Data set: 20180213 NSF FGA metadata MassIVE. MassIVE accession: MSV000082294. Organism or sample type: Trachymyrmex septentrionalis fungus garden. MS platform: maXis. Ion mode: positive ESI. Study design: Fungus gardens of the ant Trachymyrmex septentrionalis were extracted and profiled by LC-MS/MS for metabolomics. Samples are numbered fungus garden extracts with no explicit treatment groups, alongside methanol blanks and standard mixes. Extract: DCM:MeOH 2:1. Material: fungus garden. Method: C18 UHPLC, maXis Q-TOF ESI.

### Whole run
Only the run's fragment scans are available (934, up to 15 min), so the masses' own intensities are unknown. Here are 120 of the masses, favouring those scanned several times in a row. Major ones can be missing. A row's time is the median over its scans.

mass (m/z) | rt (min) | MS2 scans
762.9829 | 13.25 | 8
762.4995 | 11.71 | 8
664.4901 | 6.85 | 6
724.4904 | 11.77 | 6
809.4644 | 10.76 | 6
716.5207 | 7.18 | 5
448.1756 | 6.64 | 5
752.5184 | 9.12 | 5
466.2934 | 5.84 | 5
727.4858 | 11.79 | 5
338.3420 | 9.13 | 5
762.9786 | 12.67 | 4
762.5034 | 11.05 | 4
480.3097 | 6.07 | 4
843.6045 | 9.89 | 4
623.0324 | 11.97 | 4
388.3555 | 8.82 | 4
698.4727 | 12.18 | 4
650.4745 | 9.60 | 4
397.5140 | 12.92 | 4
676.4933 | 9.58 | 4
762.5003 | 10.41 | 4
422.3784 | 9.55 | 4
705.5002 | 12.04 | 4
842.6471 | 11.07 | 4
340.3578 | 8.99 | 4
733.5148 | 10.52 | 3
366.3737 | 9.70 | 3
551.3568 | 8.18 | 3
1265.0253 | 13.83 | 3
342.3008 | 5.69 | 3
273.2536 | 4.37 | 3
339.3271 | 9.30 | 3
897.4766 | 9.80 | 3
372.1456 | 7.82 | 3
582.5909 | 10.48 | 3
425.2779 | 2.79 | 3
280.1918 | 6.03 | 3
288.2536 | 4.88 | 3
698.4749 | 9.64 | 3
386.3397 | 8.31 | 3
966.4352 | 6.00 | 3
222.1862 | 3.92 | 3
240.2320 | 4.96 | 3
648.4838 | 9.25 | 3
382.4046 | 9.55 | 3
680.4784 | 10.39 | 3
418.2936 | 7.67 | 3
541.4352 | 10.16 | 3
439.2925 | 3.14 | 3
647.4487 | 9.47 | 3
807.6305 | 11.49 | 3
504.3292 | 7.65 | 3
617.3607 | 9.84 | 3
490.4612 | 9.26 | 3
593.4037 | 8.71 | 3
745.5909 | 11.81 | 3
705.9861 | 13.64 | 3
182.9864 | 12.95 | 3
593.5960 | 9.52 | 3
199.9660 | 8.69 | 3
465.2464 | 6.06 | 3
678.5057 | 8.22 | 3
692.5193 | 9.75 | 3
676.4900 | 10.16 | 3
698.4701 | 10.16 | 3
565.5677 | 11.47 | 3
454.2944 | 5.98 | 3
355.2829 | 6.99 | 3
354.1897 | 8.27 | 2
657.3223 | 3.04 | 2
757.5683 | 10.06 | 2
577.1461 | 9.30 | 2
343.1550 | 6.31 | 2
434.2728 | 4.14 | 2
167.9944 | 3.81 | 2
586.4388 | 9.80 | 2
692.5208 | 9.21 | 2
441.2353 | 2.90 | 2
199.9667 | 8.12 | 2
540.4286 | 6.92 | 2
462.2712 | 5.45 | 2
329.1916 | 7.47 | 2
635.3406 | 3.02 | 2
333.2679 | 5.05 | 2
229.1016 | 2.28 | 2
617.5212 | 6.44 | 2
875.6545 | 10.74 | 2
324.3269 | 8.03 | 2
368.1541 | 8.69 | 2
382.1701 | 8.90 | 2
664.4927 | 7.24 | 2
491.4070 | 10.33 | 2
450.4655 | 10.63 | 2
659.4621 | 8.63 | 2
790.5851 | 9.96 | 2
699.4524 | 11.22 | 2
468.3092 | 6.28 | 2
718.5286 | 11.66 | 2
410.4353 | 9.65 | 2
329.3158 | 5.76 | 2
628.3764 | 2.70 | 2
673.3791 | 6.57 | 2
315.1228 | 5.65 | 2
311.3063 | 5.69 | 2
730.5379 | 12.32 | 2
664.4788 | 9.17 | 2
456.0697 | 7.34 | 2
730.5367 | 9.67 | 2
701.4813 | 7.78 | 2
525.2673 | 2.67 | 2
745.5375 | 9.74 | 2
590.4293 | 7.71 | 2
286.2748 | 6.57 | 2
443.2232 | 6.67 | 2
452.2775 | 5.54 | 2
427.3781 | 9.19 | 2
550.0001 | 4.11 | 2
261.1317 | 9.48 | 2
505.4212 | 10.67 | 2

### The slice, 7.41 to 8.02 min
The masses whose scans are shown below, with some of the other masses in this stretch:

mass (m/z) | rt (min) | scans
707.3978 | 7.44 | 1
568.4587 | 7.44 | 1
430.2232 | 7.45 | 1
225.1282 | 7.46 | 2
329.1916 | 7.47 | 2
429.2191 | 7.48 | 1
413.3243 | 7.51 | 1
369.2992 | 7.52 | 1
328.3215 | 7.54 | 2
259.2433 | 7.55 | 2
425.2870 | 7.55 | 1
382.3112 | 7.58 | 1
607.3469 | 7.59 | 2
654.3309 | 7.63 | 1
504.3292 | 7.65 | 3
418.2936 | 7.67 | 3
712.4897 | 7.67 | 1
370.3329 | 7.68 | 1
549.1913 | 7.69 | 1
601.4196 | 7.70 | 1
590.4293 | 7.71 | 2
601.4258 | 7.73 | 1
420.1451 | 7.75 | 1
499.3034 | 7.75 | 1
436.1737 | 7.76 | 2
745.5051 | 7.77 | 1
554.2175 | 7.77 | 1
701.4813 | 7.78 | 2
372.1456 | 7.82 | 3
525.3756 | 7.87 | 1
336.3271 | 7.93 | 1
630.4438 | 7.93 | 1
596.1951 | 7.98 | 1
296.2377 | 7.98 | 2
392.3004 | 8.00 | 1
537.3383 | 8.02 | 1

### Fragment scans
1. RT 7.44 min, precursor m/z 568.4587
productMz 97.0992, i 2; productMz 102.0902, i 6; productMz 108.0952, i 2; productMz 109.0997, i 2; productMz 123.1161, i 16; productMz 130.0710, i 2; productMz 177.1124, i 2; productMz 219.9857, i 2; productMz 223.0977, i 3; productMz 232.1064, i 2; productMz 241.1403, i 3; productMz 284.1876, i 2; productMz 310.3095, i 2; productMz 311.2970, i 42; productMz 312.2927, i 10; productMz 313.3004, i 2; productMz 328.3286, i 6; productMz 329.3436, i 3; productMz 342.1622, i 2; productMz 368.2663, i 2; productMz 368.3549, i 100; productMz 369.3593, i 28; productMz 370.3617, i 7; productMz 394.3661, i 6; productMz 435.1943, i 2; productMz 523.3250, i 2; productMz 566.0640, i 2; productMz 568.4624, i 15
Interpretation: Ion formula probably C33H62NO6+. A better scan would help confirm this.

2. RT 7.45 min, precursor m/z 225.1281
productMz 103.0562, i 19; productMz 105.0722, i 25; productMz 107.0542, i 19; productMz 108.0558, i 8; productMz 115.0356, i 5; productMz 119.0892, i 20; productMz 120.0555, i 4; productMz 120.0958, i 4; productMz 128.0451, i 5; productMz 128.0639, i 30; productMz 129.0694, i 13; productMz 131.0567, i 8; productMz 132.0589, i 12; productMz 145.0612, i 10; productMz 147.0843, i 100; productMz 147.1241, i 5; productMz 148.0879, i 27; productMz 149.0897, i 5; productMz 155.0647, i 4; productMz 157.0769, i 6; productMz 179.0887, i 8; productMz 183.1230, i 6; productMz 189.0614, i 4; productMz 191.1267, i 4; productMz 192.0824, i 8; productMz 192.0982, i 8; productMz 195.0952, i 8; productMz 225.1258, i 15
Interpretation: Ion formula C16H17O+; adduct and structure open. A better scan would help confirm this. Much of the strong signal is not assigned to this ion.

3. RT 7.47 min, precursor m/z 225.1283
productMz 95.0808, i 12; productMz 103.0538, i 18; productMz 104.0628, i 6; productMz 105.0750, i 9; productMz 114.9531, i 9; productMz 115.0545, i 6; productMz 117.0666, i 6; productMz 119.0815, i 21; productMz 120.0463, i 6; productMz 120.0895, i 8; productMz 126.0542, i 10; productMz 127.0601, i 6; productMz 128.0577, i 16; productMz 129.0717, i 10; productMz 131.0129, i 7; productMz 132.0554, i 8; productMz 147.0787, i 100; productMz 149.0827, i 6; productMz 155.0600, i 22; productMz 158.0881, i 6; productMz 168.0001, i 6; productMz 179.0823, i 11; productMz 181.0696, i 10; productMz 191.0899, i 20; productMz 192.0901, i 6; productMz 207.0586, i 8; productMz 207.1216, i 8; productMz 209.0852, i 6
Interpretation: Ion formula C16H17O+; adduct and structure open. A better scan would help confirm this. Much of the strong signal is not assigned to this ion.

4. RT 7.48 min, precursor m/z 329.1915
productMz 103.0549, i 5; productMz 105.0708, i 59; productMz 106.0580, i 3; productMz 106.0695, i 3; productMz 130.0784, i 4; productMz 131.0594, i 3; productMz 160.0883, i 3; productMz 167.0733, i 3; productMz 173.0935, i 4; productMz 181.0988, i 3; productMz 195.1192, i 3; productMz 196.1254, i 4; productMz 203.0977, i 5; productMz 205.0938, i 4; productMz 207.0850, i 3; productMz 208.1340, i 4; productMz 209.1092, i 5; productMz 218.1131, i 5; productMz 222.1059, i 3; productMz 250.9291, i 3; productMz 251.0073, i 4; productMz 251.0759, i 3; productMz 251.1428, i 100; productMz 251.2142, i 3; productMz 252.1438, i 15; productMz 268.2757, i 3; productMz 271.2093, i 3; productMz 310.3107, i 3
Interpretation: Losses from the precursor: C6H6 to 251.1428. Fragments with one fitting formula: 105.0708 C8H9+.

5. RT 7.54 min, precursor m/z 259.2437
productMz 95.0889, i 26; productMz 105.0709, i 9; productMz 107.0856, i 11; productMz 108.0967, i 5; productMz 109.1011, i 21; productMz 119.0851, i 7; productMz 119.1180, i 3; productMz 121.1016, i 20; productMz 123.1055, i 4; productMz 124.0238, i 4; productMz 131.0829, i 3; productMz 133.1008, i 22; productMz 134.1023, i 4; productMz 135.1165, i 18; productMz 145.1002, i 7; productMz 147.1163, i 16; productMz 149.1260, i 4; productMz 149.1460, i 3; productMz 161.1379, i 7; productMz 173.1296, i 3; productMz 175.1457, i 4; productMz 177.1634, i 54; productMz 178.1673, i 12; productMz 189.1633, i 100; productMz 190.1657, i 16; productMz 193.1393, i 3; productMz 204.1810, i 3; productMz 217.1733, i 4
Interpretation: Ion formula C19H31+; adduct and structure open.
Fragment ions:
  105.0709: C8H9+
  107.0856: C8H11+
  109.1011: C8H13+
  119.0851: C9H11+
  121.1016: C9H13+
  133.1008: C10H13+
  135.1165: C10H15+
  145.1002: C11H13+
  147.1163: C11H15+
  177.1634: C13H21+ loss of C6H10
  189.1633: C14H21+ loss of C5H10
Candidates, with the chance of each:
  0.08 5alpha-Androstan-3beta-ol, CC12CCCC1C1CCC3CC(O)CCC3(C)C1CC2 as [M+H-H2O]+
  0.05 CCCC=CC=C(C)C=CC1=C(C)CCCC1(C)C as [M+H]+
  0.87 something else

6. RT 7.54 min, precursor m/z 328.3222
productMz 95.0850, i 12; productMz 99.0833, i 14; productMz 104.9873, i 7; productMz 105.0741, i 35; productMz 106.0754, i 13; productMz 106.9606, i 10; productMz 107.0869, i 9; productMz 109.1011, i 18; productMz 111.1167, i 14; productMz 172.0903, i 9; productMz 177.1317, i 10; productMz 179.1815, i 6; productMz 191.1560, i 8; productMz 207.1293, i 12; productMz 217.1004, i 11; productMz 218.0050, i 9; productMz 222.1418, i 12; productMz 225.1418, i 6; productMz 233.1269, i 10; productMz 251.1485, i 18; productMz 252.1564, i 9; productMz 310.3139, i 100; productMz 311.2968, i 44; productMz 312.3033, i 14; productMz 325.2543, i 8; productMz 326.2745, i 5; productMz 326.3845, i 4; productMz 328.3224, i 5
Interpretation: Ion formula probably C20H42NO2+.

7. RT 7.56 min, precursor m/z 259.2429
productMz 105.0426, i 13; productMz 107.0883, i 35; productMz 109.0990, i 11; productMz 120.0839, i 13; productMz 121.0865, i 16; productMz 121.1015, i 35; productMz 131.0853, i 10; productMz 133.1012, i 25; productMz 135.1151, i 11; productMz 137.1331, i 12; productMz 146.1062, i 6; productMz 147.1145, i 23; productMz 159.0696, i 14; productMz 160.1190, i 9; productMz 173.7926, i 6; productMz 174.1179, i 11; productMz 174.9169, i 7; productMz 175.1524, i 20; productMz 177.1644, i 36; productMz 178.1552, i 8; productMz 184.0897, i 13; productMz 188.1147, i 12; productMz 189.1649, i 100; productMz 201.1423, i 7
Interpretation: Ion formula probably C19H31+.
Fragment ions:
  121.1015: C9H13+
  131.0853: C10H11+
  133.1012: C10H13+
  137.1331: C10H17+
  177.1644: C13H21+ loss of C6H10
  189.1649: C14H21+ loss of C5H10

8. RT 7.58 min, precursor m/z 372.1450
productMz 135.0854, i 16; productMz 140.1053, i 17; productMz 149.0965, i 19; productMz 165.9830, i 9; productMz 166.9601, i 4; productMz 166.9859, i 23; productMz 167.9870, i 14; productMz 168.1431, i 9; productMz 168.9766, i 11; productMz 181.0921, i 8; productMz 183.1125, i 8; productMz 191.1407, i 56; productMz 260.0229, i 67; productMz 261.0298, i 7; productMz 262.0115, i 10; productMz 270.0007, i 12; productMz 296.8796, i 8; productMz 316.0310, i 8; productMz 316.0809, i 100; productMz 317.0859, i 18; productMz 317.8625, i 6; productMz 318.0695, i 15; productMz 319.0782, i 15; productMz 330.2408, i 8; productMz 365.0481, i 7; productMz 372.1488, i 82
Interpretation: Losses from the precursor: C4H8 to 316.0809. Fragments with one fitting formula: 149.0965 C10H13O+.

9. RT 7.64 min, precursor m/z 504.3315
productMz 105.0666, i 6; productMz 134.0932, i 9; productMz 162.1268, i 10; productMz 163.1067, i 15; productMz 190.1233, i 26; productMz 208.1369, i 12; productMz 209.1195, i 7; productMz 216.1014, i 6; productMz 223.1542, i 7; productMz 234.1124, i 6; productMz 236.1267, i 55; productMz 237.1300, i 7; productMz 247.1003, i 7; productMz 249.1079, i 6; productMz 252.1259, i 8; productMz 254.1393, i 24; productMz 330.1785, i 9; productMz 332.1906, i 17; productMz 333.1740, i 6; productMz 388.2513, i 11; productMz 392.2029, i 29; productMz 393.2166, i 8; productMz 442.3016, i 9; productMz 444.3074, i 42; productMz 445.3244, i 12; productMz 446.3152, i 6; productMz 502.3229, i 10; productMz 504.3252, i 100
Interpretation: Losses from the precursor: C2H4O2 to 444.3074. Fragments with one fitting formula: 163.1067 C6H15N2O3+.

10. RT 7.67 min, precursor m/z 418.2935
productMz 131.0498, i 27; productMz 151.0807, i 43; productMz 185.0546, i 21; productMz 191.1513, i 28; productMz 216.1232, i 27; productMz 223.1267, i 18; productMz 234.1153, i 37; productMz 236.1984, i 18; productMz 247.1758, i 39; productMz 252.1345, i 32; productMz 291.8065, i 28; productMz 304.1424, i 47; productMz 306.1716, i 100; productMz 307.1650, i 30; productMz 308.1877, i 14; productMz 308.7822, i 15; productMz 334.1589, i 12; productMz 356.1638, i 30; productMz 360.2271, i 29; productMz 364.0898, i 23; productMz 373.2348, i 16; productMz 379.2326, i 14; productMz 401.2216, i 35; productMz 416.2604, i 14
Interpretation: Ion formula probably C23H41NNaO4+. This ion alone may not settle the call.

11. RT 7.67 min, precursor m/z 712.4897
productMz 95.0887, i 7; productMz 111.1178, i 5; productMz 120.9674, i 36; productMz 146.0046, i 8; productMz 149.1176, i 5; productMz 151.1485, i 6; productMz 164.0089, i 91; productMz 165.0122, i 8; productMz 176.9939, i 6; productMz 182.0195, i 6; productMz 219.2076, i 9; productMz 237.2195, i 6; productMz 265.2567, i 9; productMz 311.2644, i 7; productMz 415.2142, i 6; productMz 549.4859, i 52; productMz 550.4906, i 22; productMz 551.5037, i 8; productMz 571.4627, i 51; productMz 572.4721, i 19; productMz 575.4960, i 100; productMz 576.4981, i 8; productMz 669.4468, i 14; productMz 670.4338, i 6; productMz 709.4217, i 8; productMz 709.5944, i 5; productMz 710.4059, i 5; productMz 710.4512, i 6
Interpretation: Ion C37H72NNaO8P+, likely [M+Na]+ of C37H72NO8P; structure open.
Fragment ions:
  111.1178: C8H15+
  120.9674: C2H2O4P+
  146.0046: C2H5NNaO5+
  149.1176: C7H17O3+
  151.1485: C11H19+
  572.4721: C31H68NNaO4P+
  669.4468: C35H67NaO8P+ loss of C2H5N

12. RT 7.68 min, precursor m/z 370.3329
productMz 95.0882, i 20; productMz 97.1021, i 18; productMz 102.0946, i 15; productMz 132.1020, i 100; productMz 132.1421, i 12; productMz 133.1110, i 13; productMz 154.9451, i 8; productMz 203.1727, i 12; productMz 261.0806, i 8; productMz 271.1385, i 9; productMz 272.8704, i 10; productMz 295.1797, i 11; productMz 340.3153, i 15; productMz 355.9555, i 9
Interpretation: Ion formula probably C22H44NO3+.
Fragment ions:
  97.1021: C7H13+
  132.1020: C6H14NO2+

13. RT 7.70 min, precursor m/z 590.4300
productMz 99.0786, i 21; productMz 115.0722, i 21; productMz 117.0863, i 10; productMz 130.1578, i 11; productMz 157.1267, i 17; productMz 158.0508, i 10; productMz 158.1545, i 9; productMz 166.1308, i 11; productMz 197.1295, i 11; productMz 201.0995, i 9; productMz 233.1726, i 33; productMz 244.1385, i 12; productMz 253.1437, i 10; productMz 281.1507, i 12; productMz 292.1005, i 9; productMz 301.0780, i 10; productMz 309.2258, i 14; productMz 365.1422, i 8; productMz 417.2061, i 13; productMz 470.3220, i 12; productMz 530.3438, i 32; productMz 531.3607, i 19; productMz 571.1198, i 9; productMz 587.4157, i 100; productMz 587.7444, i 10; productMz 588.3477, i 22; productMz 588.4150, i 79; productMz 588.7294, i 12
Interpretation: Fragments with one fitting formula: 158.1545 C9H20NO+, 130.1578 C8H20N+.

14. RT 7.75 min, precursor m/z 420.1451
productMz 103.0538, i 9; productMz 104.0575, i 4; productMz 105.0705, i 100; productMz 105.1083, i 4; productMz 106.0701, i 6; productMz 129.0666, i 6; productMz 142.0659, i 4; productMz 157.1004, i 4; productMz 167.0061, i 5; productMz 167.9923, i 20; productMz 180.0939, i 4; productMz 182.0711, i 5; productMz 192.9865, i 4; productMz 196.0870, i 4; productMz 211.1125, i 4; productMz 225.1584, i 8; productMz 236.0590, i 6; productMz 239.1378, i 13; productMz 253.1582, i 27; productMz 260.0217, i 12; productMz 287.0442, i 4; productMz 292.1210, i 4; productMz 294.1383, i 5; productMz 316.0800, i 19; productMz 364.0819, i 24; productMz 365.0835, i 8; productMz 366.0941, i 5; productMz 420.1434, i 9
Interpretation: Losses from the precursor: C4H8 to 364.0819. Fragments with one fitting formula: 105.0705 C8H9+, 103.0538 C8H7+.

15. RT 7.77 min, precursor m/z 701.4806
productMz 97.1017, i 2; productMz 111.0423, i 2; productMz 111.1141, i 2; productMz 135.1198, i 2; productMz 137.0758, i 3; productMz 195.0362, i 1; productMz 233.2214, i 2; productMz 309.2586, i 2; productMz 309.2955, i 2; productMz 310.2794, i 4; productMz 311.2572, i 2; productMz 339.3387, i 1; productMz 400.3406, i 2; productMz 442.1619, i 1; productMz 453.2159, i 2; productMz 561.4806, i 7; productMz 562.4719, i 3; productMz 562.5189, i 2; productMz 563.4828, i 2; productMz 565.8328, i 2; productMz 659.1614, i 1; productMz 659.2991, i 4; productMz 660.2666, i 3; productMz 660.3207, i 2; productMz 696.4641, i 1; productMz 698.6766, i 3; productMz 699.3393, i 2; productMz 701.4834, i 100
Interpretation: Fragments with one fitting formula: 97.1017 C7H13+.

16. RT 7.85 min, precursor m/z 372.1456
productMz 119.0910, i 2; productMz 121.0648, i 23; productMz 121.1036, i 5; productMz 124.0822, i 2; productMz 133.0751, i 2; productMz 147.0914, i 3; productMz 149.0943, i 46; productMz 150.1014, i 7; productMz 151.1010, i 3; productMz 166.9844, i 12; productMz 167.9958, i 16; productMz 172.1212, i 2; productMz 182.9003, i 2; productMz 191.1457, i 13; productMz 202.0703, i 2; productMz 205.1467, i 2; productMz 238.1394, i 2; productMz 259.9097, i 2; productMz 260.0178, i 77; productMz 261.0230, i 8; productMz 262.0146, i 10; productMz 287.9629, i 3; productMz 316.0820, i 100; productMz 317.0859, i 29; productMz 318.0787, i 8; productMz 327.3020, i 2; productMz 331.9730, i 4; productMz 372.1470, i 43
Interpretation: Ion C21H26NOS2+, likely [M+H]+ of C21H25NOS2; structure open. A better scan would help confirm this.
Fragment ions:
  121.0648: C8H9O+
  260.0178: C13H10NOS2+
  316.0820: C17H18NOS2+ loss of C4H8
  372.1470: precursor
Candidates for C21H25NOS2 [M+H]+, with the chance of each:
  0.15 CC(C)(C)c1cc(Sc2nc3ccccc3s2)cc(C(C)(C)C)c1O (in silico)
  0.03 CC(C)(C)c1cc(Sc2nc3ccccc3s2)c(O)c(C(C)(C)C)c1 (in silico)
  0.82 something else

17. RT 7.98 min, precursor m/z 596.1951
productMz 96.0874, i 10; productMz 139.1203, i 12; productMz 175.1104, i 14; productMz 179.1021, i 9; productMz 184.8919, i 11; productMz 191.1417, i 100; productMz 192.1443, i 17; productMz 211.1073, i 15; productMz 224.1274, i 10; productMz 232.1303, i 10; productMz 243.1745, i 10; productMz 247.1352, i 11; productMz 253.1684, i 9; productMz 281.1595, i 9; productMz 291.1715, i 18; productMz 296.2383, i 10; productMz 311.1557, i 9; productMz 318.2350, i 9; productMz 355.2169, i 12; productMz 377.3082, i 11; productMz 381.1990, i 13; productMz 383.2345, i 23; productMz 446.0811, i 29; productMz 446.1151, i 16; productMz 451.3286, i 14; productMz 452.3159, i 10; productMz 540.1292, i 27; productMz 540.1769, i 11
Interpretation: Losses from the precursor: C4H8 to 540.1292.

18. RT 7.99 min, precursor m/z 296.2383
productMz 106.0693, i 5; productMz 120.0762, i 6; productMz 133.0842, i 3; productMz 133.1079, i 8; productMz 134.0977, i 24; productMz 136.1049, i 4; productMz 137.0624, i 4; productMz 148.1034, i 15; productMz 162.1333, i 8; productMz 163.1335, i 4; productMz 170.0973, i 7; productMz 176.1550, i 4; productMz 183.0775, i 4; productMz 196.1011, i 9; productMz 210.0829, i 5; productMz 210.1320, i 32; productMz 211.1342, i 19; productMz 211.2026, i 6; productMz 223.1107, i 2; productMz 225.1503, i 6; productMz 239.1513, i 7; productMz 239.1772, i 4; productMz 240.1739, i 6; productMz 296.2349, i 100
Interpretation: Ion formula C21H30N+; adduct and structure open. A better scan would help confirm this.

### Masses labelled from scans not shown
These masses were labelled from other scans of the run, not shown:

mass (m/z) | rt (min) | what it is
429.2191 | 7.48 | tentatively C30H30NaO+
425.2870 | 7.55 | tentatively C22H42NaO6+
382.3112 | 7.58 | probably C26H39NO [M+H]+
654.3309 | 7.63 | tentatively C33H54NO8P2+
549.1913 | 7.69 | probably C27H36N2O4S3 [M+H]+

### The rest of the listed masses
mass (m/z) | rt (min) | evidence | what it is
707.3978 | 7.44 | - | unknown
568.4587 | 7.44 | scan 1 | tentatively C33H62NO6+
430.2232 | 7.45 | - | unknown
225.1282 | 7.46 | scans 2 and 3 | probably C16H17O+ (the spectrum may be mixed)
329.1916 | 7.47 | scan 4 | unknown
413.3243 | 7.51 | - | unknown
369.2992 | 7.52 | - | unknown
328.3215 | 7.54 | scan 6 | tentatively C20H42NO2+
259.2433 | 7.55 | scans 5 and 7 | C19H31+
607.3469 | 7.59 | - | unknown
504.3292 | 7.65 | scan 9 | unknown
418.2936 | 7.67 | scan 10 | tentatively C23H41NNaO4+
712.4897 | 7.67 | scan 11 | probably C37H72NO8P [M+Na]+
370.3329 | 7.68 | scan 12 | tentatively C22H44NO3+
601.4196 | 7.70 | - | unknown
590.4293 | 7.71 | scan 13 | unknown
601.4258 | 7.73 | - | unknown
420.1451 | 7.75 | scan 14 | unknown
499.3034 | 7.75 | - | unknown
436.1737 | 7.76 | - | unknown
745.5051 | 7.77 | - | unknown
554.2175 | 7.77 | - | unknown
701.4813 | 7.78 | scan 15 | unknown
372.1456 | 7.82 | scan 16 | probably C21H25NOS2 [M+H]+
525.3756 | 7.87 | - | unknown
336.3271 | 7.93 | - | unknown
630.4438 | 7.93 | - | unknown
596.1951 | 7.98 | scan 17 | unknown
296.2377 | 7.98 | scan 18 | probably C21H30N+
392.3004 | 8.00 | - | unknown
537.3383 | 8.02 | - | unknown